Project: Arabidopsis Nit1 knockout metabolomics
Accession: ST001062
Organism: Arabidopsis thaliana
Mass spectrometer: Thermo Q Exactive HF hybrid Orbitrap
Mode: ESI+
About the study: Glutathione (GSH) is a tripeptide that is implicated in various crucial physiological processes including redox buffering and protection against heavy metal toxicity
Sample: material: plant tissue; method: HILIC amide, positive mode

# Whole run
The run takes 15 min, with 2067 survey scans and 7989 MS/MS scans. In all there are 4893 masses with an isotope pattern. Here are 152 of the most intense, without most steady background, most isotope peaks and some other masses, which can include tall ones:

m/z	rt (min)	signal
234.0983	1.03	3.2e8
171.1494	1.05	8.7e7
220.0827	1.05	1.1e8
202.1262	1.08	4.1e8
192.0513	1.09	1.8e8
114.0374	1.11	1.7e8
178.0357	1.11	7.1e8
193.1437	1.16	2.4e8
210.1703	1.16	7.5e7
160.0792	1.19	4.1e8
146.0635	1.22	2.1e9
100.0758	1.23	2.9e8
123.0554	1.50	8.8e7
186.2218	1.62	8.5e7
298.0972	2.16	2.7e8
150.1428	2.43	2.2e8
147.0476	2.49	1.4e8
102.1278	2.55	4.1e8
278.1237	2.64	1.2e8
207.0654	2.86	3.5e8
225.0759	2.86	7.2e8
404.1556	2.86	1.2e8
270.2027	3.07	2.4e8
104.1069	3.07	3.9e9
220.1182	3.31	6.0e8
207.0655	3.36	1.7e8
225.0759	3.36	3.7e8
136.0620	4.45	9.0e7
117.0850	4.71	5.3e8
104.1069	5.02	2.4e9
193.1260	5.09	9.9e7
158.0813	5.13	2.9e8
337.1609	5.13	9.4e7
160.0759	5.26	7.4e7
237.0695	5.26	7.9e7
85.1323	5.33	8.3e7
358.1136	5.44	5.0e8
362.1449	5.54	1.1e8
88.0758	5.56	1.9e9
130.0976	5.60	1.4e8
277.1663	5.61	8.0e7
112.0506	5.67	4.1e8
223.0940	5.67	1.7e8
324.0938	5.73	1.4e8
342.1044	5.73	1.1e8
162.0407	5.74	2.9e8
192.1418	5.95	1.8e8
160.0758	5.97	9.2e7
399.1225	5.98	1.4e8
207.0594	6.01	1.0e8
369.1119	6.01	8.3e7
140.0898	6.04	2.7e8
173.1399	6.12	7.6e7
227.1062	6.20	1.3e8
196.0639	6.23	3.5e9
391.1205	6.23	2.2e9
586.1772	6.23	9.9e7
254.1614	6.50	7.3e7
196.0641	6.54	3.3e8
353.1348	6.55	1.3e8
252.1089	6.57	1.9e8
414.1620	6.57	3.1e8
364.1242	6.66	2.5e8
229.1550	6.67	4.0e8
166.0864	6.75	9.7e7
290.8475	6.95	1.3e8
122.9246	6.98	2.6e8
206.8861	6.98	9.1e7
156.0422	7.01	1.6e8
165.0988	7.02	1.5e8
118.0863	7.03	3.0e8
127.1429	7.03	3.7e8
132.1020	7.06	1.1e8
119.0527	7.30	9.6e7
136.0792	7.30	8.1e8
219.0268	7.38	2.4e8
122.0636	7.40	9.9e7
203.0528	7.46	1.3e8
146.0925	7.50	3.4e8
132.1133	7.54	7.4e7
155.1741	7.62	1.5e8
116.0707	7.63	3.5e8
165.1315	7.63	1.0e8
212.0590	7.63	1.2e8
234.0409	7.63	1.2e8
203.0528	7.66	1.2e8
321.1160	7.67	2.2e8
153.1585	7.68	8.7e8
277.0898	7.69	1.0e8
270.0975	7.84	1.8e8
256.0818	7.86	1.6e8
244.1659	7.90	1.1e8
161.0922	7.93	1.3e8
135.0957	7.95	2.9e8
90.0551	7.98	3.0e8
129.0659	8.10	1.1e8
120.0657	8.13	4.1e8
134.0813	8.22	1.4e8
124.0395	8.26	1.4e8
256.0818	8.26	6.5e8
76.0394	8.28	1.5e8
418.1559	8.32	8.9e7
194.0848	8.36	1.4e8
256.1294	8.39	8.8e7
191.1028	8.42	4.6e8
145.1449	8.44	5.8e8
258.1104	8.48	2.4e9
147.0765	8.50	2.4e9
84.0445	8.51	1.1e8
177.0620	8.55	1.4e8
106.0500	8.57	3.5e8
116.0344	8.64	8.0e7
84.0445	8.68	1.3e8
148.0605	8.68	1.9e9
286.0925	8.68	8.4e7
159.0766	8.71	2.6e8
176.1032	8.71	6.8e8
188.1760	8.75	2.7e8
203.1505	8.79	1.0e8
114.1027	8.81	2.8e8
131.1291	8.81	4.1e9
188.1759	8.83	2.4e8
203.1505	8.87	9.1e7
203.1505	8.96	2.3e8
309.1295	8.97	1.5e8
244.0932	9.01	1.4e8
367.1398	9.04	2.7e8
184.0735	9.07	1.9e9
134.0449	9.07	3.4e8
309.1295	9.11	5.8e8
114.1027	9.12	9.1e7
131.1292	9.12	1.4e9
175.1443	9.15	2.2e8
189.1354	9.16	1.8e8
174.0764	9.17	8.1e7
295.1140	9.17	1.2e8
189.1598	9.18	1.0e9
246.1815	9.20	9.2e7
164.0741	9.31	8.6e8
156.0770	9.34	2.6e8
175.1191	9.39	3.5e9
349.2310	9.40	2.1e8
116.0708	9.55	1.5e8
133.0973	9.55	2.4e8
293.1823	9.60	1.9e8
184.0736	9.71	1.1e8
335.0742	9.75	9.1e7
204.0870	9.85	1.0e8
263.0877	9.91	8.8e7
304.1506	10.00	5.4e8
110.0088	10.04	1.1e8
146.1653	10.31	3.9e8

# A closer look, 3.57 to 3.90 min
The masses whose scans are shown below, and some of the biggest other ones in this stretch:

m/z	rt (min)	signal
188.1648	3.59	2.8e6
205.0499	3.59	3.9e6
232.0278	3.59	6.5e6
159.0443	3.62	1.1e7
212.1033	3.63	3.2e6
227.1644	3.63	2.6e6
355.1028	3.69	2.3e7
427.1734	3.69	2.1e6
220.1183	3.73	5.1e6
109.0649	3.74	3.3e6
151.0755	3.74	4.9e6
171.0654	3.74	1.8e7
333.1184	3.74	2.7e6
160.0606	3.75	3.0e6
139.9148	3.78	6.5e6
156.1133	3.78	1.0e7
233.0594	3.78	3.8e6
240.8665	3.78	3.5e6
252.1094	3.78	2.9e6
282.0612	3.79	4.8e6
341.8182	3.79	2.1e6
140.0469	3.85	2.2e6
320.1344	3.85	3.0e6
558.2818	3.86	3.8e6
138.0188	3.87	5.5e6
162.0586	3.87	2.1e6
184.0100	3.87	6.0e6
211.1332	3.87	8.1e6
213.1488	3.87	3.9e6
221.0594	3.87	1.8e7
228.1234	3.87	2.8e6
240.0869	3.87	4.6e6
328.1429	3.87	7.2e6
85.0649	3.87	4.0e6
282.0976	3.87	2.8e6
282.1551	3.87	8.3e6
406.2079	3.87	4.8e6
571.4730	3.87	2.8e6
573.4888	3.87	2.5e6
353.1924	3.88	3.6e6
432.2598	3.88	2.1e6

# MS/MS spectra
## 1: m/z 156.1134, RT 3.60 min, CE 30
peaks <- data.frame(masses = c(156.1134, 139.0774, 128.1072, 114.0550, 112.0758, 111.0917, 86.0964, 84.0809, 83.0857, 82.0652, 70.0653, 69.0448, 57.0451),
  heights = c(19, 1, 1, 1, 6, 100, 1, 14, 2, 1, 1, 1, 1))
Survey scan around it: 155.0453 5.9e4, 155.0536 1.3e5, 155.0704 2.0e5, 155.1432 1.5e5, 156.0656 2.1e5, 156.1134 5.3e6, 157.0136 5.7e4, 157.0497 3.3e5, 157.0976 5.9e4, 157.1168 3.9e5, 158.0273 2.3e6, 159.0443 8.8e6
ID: Ion C7H14N3O+, likely [M+H]+ of C7H13N3O; structure open. Class: Carboxylic acids and derivatives.
Fragment ions: 84.0809 C5H10N+ (loss of C2H4N2O); 111.0917 C6H11N2+ (loss of CH3NO); 112.0758 C6H10NO+ (loss of CH4N2); 156.1134 precursor

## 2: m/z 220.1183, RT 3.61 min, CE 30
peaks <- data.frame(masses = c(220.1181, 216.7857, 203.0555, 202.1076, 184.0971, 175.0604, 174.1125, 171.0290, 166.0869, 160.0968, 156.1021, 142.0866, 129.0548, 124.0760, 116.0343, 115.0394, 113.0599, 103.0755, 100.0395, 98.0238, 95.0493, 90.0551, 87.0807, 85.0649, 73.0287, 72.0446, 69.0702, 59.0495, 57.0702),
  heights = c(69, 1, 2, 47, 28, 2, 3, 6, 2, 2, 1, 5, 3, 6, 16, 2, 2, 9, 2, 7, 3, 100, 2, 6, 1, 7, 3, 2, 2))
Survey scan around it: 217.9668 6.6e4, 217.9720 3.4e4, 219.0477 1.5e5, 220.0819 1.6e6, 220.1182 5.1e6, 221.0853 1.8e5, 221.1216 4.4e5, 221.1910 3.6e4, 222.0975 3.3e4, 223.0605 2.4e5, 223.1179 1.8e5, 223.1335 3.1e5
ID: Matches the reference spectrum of pantothenic acid. Formula C9H17NO5, ion [M+H]+, structure C(CNC(=O)C(O)C(C)(C)CO)C(=O)O. Class: Organooxygen compounds.
Fragment ions: 57.0702 C4H9+; 59.0495 C3H7O+; 69.0702 C5H9+; 72.0446 C3H6NO+; 73.0287 C3H5O2+; 85.0649 C5H9O+; 87.0807 C5H11O+; 90.0551 C3H8NO2+; 95.0493 C6H7O+; 98.0238 C4H4NO2+; 100.0395 C4H6NO2+; 103.0755 C5H11O2+ (piece *C(O)C(C)(C)CO); 113.0599 C6H9O2+; 116.0343 C4H6NO3+ (piece *C(=O)NCCC(=O)O); 124.0760 C7H10NO+; 142.0866 C7H12NO2+ (loss of C2H6O3); 156.1021 C8H14NO2+ (loss of CH2O2 + H2O); 160.0968 C7H14NO3+ (piece *CNC(=O)C(O)C(C)(C)CO); 166.0869 C9H12NO2+ (loss of 3 H2O); 174.1125 C8H16NO3+ (loss of CH2O2); 184.0971 C9H14NO3+ (loss of 2 H2O); 202.1076 C9H16NO4+ (loss of H2O); 220.1181 precursor

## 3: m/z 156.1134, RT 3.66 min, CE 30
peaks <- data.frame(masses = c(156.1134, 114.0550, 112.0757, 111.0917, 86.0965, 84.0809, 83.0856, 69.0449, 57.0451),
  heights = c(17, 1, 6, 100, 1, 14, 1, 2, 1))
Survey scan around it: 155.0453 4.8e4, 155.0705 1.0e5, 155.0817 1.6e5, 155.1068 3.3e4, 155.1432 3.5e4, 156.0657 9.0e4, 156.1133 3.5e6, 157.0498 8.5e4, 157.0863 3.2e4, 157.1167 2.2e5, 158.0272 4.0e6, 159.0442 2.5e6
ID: Ion C7H14N3O+, likely [M+H]+ of C7H13N3O; structure open. Class: Carboxylic acids and derivatives.
Fragment ions: 84.0809 C5H10N+ (loss of C2H4N2O); 111.0917 C6H11N2+ (loss of CH3NO); 112.0757 C6H10NO+ (loss of CH4N2); 156.1134 precursor

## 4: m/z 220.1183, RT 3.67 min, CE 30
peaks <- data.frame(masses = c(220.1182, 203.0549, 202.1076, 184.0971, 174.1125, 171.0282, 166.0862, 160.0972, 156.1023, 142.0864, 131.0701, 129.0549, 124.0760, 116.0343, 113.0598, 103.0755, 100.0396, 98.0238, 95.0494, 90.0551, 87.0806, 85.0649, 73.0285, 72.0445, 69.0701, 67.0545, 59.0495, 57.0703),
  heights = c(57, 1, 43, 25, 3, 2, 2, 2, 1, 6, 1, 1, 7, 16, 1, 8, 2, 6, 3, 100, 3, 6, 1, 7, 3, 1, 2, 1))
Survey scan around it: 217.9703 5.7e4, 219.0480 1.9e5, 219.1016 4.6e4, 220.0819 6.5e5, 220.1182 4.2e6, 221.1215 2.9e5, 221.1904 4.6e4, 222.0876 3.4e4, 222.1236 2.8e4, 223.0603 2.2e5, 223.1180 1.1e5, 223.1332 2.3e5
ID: pantothenic acid, C9H17NO5, [M+H]+, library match (level 2). SMILES OC(C(=O)NCCC(=O)O)C(C)(C)CO. (Organooxygen compounds).
Fragment ions: 57.0703 C4H9+; 59.0495 C3H7O+; 67.0545 C5H7+; 69.0701 C5H9+; 72.0445 C3H6NO+; 73.0285 C3H5O2+; 85.0649 C5H9O+; 87.0806 C5H11O+; 90.0551 C3H8NO2+; 95.0494 C6H7O+; 98.0238 C4H4NO2+; 100.0396 C4H6NO2+; 103.0755 C5H11O2+ (piece *C(O)C(C)(C)CO); 113.0598 C6H9O2+; 116.0343 C4H6NO3+ (piece *C(=O)NCCC(=O)O); 124.0760 C7H10NO+; 131.0701 C6H11O3+ (piece *C(=O)C(O)C(C)(C)CO); 142.0864 C7H12NO2+ (loss of C2H6O3); 156.1023 C8H14NO2+ (loss of CH2O2 + H2O); 160.0972 C7H14NO3+ (piece *CNC(=O)C(O)C(C)(C)CO); 166.0862 C9H12NO2+ (loss of 3 H2O); 174.1125 C8H16NO3+ (loss of CH2O2); 184.0971 C9H14NO3+ (loss of 2 H2O); 202.1076 C9H16NO4+ (loss of H2O); 220.1182 precursor

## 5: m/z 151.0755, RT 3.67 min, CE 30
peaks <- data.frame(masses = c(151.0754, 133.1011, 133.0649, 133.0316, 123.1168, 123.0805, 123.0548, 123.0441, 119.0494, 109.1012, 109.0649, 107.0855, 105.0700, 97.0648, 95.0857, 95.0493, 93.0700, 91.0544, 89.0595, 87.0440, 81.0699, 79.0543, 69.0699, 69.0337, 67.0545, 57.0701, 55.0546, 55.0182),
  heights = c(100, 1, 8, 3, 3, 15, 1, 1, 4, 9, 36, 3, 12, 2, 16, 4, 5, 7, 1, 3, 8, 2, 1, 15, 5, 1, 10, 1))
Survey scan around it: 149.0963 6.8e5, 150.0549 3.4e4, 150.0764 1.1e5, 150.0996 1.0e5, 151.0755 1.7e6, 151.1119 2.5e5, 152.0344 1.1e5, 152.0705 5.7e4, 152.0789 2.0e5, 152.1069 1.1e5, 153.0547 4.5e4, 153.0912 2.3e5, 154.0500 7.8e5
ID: Ion formula C9H11O2+; adduct and structure open.
Fragment ions: 55.0546 C4H7+ (loss of C5H4O2); 67.0545 C5H7+ (loss of C4H4O2); 69.0337 C4H5O+ (loss of C5H6O); 79.0543 C6H7+ (loss of C3H4O2); 81.0699 C6H9+ (loss of C3H2O2); 87.0440 C4H7O2+ (loss of C5H4); 91.0544 C7H7+ (loss of C2H4O2); 93.0700 C7H9+ (loss of C2H2O2); 95.0493 C6H7O+ (loss of C3H4O); 95.0857 C7H11+ (loss of C2O2); 97.0648 C6H9O+ (loss of C3H2O); 105.0700 C8H9+ (loss of CH2O2); 107.0855 C8H11+ (loss of CO2); 109.0649 C7H9O+ (loss of C2H2O); 119.0494 C8H7O+ (loss of CH4O); 123.0805 C8H11O+ (loss of CO); 133.0649 C9H9O+ (loss of H2O); 151.0754 precursor

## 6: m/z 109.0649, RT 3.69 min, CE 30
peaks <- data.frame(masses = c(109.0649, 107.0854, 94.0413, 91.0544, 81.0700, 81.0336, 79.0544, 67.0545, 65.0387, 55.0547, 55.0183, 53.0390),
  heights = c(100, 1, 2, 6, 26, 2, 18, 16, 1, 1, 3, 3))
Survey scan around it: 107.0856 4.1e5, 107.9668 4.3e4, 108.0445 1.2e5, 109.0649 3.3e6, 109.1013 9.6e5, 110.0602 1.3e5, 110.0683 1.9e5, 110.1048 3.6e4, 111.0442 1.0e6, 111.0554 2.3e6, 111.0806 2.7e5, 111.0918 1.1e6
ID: Comes out with scan 5, whose fragments include this mass, so it may be a piece formed before the scan. Without that clue: Ion formula C7H9O+; adduct and structure open.
Fragment ions: 53.0390 C4H5+ (loss of C3H4O); 55.0183 C3H3O+ (loss of C4H6); 67.0545 C5H7+ (loss of C2H2O); 79.0544 C6H7+ (loss of CH2O); 81.0336 C5H5O+ (loss of C2H4); 81.0700 C6H9+ (loss of CO); 91.0544 C7H7+ (loss of H2O); 109.0649 precursor

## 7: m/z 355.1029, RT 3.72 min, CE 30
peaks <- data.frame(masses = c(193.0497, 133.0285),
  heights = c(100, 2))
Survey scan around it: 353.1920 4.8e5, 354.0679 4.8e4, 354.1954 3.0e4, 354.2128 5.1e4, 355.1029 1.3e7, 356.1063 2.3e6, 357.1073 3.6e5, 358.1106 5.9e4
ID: [M+H]+ of C16H18O9; probably Scopolin, COc1cc2ccc(=O)oc2cc1OC1OC(CO)C(O)C(O)C1O or a near isomer. Class: Coumarins and derivatives.
Fragment ions: 193.0497 C10H9O4+

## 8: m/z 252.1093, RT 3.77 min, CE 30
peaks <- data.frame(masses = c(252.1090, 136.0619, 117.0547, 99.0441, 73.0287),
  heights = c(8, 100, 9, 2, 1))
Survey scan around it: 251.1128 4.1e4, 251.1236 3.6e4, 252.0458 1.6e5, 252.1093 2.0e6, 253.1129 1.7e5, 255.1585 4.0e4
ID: Tentatively Deoxyadenosine, Nc1ncnc2c1ncn2C1CC(O)C(CO)O1 (C10H13N5O3, [M+H]+).
Chance of each structure for C10H13N5O3 [M+H]+: Deoxyadenosine, Nc1ncnc2c1ncn2C1CC(O)C(CO)O1 56%; 5'-deoxyadenosine, CC1OC(n2cnc3c(N)ncnc32)C(O)C1O 5%; none of these 39%
Fragment ions: 117.0547 C5H9O3+; 136.0619 C5H6N5+; 252.1090 precursor

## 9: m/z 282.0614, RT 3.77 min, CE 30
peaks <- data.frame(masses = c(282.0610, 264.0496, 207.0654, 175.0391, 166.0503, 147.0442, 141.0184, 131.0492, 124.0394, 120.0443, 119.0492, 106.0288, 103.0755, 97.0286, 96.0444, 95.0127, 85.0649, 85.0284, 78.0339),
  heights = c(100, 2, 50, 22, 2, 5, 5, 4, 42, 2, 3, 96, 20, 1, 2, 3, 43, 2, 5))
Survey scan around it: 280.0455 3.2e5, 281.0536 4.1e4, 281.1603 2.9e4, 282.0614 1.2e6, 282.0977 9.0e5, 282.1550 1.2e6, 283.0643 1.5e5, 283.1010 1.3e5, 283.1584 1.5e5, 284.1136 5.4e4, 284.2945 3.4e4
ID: Tentative composition C12H12NO7+. The spectrum may be mixed.
Chance of each structure for C12H11NO7 [M+H]+: O=C1OC(C(O)COC(=O)c2cccnc2)C(O)=C1O 17%; O=C1OC(C(O)CO)C(OC(=O)c2cccnc2)=C1O 14%; none of these 69%
Fragment ions: 78.0339 C5H4N+; 106.0288 C6H4NO+; 124.0394 C6H6NO2+; 141.0184 C6H5O4+; 147.0442 C9H7O2+; 175.0391 C10H7O3+; 207.0654 C11H11O4+ (loss of CHNO3); 282.0610 precursor

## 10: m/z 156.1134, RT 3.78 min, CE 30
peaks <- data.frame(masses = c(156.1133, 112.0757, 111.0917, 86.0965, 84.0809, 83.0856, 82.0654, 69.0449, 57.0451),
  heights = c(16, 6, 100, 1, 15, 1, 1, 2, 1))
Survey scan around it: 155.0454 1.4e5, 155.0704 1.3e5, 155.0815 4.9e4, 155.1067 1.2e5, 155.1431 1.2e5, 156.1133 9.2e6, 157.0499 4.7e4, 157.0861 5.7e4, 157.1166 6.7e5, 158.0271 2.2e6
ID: Ion C7H14N3O+, likely [M+H]+ of C7H13N3O; structure open. Class: Carboxylic acids and derivatives.
Fragment ions: 84.0809 C5H10N+ (loss of C2H4N2O); 111.0917 C6H11N2+ (loss of CH3NO); 112.0757 C6H10NO+ (loss of CH4N2); 156.1133 precursor

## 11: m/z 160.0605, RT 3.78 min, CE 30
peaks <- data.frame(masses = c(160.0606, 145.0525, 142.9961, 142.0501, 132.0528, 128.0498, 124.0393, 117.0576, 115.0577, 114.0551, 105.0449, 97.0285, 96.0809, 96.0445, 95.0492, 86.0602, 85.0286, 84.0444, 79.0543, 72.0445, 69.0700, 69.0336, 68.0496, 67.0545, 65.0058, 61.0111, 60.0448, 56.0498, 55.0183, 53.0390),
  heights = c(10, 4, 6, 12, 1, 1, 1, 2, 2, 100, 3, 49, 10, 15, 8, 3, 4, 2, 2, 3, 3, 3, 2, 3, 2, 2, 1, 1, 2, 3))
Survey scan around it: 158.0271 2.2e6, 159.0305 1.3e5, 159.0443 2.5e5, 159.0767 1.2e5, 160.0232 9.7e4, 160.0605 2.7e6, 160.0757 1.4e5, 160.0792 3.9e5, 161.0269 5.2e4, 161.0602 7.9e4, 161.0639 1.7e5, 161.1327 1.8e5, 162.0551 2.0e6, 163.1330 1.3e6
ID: Ion C6H10NO4+, likely [M+H]+ of C6H9NO4; structure open.
Fragment ions: 96.0445 C5H6NO+ (loss of CH2O2 + H2O); 97.0285 C5H5O2+ (loss of CH5NO2); 114.0551 C5H8NO2+ (loss of CH2O2); 142.0501 C6H8NO3+ (loss of H2O); 160.0606 precursor

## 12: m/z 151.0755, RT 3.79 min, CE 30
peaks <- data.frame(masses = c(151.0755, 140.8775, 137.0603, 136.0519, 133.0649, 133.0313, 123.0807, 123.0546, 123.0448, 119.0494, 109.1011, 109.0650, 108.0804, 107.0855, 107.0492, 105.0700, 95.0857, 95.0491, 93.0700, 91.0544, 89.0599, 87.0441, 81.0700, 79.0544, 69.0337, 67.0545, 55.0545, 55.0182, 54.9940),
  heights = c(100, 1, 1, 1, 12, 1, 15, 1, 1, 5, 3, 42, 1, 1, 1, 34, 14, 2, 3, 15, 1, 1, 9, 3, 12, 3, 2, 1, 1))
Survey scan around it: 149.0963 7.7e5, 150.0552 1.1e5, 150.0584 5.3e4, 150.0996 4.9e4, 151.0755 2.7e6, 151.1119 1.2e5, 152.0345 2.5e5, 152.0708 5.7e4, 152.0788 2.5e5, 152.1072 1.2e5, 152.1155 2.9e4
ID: Ion formula C9H11O2+; adduct and structure open.
Fragment ions: 55.0545 C4H7+ (loss of C5H4O2); 67.0545 C5H7+ (loss of C4H4O2); 69.0337 C4H5O+ (loss of C5H6O); 79.0544 C6H7+ (loss of C3H4O2); 81.0700 C6H9+ (loss of C3H2O2); 91.0544 C7H7+ (loss of C2H4O2); 93.0700 C7H9+ (loss of C2H2O2); 95.0491 C6H7O+ (loss of C3H4O); 95.0857 C7H11+ (loss of C2O2); 105.0700 C8H9+ (loss of CH2O2); 109.0650 C7H9O+ (loss of C2H2O); 119.0494 C8H7O+ (loss of CH4O); 123.0807 C8H11O+ (loss of CO); 133.0649 C9H9O+ (loss of H2O); 151.0755 precursor

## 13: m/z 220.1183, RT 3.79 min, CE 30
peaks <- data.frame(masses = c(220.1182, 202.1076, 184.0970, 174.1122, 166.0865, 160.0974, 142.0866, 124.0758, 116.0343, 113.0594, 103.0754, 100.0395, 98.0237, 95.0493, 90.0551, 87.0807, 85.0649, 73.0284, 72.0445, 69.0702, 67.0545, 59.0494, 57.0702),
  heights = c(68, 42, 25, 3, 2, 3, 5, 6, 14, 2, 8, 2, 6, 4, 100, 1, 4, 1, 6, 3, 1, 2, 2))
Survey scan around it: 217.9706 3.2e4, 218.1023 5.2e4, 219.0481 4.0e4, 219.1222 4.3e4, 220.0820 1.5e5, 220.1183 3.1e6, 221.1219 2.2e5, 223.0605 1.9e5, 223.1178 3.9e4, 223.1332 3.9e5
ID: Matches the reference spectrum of pantothenic acid. Formula C9H17NO5, ion [M+H]+, structure CC(C)(CO)C(O)C(=O)NCCC(=O)O. Compound class: Organic oxygen compounds > Organooxygen compounds.
Fragment ions: 57.0702 C4H9+; 59.0494 C3H7O+; 67.0545 C5H7+; 69.0702 C5H9+; 72.0445 C3H6NO+; 73.0284 C3H5O2+; 85.0649 C5H9O+; 87.0807 C5H11O+; 90.0551 C3H8NO2+; 95.0493 C6H7O+; 98.0237 C4H4NO2+; 100.0395 C4H6NO2+; 103.0754 C5H11O2+ (piece *C(O)C(C)(C)CO); 113.0594 C6H9O2+; 116.0343 C4H6NO3+ (piece *C(=O)NCCC(=O)O); 124.0758 C7H10NO+; 142.0866 C7H12NO2+ (loss of C2H6O3); 160.0974 C7H14NO3+ (piece *CNC(=O)C(O)C(C)(C)CO); 166.0865 C9H12NO2+ (loss of 3 H2O); 174.1122 C8H16NO3+ (loss of CH2O2); 184.0970 C9H14NO3+ (loss of 2 H2O); 202.1076 C9H16NO4+ (loss of H2O); 220.1182 precursor

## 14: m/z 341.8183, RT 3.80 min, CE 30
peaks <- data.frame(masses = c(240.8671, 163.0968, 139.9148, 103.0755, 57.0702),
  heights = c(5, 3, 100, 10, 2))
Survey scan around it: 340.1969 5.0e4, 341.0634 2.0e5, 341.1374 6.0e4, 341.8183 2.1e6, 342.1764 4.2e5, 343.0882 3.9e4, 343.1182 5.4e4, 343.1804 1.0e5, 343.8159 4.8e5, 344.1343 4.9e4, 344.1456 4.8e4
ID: Reads as inorganic or metal-containing ion.

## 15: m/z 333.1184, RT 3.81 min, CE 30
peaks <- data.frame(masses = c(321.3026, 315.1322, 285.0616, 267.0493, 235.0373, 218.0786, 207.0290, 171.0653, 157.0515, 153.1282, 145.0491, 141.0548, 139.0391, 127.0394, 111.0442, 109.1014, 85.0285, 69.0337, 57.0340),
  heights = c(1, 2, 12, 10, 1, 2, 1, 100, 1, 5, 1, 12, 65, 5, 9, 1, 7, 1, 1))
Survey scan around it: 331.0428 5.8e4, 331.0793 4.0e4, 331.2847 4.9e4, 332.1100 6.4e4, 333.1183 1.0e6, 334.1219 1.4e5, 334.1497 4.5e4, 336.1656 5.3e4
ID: Ion C14H21O9+, likely [M+H]+ of C14H20O9; structure open. Class: Organooxygen compounds.
Chance of each structure for C14H20O9 [M+H]+: Koaburaside, COc1cc(OC2OC(CO)C(O)C(O)C2O)cc(OC)c1O 23%; Leonuriside A, COc1cc(O)cc(OC)c1OC1OC(CO)C(O)C(O)C1O 7%; COc1ccc(O)c(OC2OC(CO)C(O)C(O)C2O)c1OC 3%; COc1cc(OC2OC(CO)C(O)C(O)C2O)cc(O)c1OC 3%; none of these 64%
Fragment ions: 85.0285 C4H5O2+; 111.0442 C6H7O2+; 127.0394 C6H7O3+; 139.0391 C7H7O3+; 141.0548 C7H9O3+; 153.1282 C10H17O+; 171.0653 C8H11O4+; 267.0493 C12H11O7+; 285.0616 C12H13O8+

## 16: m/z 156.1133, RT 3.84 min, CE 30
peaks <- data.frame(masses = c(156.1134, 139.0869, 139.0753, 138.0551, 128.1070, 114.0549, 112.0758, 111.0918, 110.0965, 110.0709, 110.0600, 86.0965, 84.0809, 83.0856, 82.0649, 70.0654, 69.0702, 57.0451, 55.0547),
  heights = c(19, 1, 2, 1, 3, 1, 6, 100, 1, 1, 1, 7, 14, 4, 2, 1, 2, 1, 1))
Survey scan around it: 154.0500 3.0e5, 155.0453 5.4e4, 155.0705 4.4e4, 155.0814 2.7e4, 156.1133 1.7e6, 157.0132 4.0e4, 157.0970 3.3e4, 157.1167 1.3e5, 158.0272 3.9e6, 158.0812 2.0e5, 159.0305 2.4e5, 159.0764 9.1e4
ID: Ion C7H14N3O+, likely [M+H]+ of C7H13N3O; structure open. Class: Carboxylic acids and derivatives.
Fragment ions: 84.0809 C5H10N+ (loss of C2H4N2O); 86.0965 C5H12N+ (loss of C2H2N2O); 111.0918 C6H11N2+ (loss of CH3NO); 112.0758 C6H10NO+ (loss of CH4N2); 156.1134 precursor

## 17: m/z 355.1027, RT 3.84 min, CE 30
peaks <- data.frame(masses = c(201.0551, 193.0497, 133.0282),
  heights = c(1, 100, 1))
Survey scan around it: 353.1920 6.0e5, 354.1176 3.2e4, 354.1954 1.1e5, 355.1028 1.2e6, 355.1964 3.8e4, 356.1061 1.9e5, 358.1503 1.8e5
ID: Ion formula C16H19O9+; adduct and structure open.
Fragment ions: 193.0497 C10H9O4+

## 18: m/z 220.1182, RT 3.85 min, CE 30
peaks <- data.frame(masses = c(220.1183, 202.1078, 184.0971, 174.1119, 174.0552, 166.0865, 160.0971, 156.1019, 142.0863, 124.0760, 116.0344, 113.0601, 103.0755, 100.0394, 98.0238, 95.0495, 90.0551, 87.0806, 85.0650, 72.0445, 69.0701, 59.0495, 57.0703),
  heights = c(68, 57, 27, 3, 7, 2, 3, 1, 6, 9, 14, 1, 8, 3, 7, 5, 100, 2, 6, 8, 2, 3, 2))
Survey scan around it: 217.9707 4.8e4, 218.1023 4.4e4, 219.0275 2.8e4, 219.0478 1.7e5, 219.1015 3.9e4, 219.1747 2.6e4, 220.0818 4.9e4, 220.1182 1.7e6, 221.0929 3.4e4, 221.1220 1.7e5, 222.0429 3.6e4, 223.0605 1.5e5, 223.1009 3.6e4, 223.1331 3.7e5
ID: [M+H]+, C9H17NO5, CC(C)(CO)C(O)C(=O)NCCC(=O)O, pantothenic acid [level 2]. Belongs to Organic oxygen compounds / Organooxygen compounds.
Fragment ions: 57.0703 C4H9+; 59.0495 C3H7O+; 69.0701 C5H9+; 72.0445 C3H6NO+; 85.0650 C5H9O+; 87.0806 C5H11O+; 90.0551 C3H8NO2+; 95.0495 C6H7O+; 98.0238 C4H4NO2+; 100.0394 C4H6NO2+; 103.0755 C5H11O2+ (piece *C(O)C(C)(C)CO); 113.0601 C6H9O2+; 116.0344 C4H6NO3+ (piece *C(=O)NCCC(=O)O); 124.0760 C7H10NO+; 142.0863 C7H12NO2+ (loss of C2H6O3); 156.1019 C8H14NO2+ (loss of CH2O2 + H2O); 160.0971 C7H14NO3+ (piece *CNC(=O)C(O)C(C)(C)CO); 166.0865 C9H12NO2+ (loss of 3 H2O); 174.1119 C8H16NO3+ (loss of CH2O2); 184.0971 C9H14NO3+ (loss of 2 H2O); 202.1078 C9H16NO4+ (loss of H2O); 220.1183 precursor

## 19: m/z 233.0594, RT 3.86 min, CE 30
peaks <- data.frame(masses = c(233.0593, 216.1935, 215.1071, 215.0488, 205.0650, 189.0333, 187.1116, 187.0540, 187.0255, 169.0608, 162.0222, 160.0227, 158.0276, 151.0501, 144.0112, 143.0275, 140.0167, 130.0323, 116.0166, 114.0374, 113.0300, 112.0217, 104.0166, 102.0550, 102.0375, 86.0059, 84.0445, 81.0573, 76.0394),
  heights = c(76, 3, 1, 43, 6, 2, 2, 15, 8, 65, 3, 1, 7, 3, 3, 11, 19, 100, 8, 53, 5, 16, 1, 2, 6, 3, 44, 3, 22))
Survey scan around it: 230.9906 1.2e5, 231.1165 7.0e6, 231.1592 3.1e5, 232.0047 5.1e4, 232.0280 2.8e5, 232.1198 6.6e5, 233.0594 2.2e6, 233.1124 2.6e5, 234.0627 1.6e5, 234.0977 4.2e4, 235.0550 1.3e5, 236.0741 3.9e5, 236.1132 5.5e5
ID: Ion formula C8H13N2O4S+; adduct and structure open. Class: Carboxylic acids and derivatives.
Fragment ions: 76.0394 C2H6NO2+; 84.0445 C4H6NO+; 102.0375 C4H8NS+; 112.0217 C5H6NS+; 114.0374 C5H8NS+; 116.0166 C4H6NOS+; 130.0323 C5H8NOS+; 140.0167 C6H6NOS+ (loss of C2H7NO3); 143.0275 C5H7N2OS+ (loss of C3H6O3); 158.0276 C6H8NO2S+ (loss of C2H5NO2); 169.0608 C7H9N2O3+ (loss of CH4OS); 187.0540 C7H11N2O2S+ (loss of CH2O2); 205.0650 C7H13N2O3S+ (loss of CO); 215.0488 C8H11N2O3S+ (loss of H2O); 233.0593 precursor

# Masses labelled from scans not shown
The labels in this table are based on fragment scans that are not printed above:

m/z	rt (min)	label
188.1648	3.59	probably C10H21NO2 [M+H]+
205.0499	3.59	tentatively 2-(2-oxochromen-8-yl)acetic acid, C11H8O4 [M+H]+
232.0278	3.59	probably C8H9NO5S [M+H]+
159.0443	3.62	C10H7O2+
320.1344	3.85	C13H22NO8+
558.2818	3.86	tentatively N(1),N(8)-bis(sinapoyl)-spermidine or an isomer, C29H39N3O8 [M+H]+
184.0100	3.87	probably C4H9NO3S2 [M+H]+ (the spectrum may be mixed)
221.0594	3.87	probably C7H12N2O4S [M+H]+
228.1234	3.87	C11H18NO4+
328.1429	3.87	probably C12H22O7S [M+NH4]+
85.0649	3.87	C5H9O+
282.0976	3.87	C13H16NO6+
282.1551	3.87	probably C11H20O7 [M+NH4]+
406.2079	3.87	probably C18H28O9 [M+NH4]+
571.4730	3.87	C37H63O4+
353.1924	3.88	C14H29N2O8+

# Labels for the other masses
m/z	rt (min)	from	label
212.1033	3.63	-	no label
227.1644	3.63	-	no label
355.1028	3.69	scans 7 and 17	likely Scopolin or an isomer, C16H18O9 [M+H]+
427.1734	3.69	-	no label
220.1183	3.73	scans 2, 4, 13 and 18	putatively pantothenic acid, C9H17NO5 [M+H]+
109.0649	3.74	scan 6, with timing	C7H9O+, probably an in-source fragment of the molecule that gives 151.0755 (C9H11O2+)
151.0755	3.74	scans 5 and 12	C9H11O2+
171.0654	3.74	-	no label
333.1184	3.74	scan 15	probably C14H20O9 [M+H]+
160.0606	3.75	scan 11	probably C6H9NO4 [M+H]+
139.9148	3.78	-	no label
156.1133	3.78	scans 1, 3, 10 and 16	probably C7H13N3O [M+H]+
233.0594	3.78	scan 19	C8H13N2O4S+
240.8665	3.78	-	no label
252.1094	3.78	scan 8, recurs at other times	tentatively Deoxyadenosine, C10H13N5O3 [M+H]+ (perhaps background, or a peak's tail)
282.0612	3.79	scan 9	tentatively C12H12NO7+ (the spectrum may be mixed)
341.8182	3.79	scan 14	probably an inorganic or metal-containing ion
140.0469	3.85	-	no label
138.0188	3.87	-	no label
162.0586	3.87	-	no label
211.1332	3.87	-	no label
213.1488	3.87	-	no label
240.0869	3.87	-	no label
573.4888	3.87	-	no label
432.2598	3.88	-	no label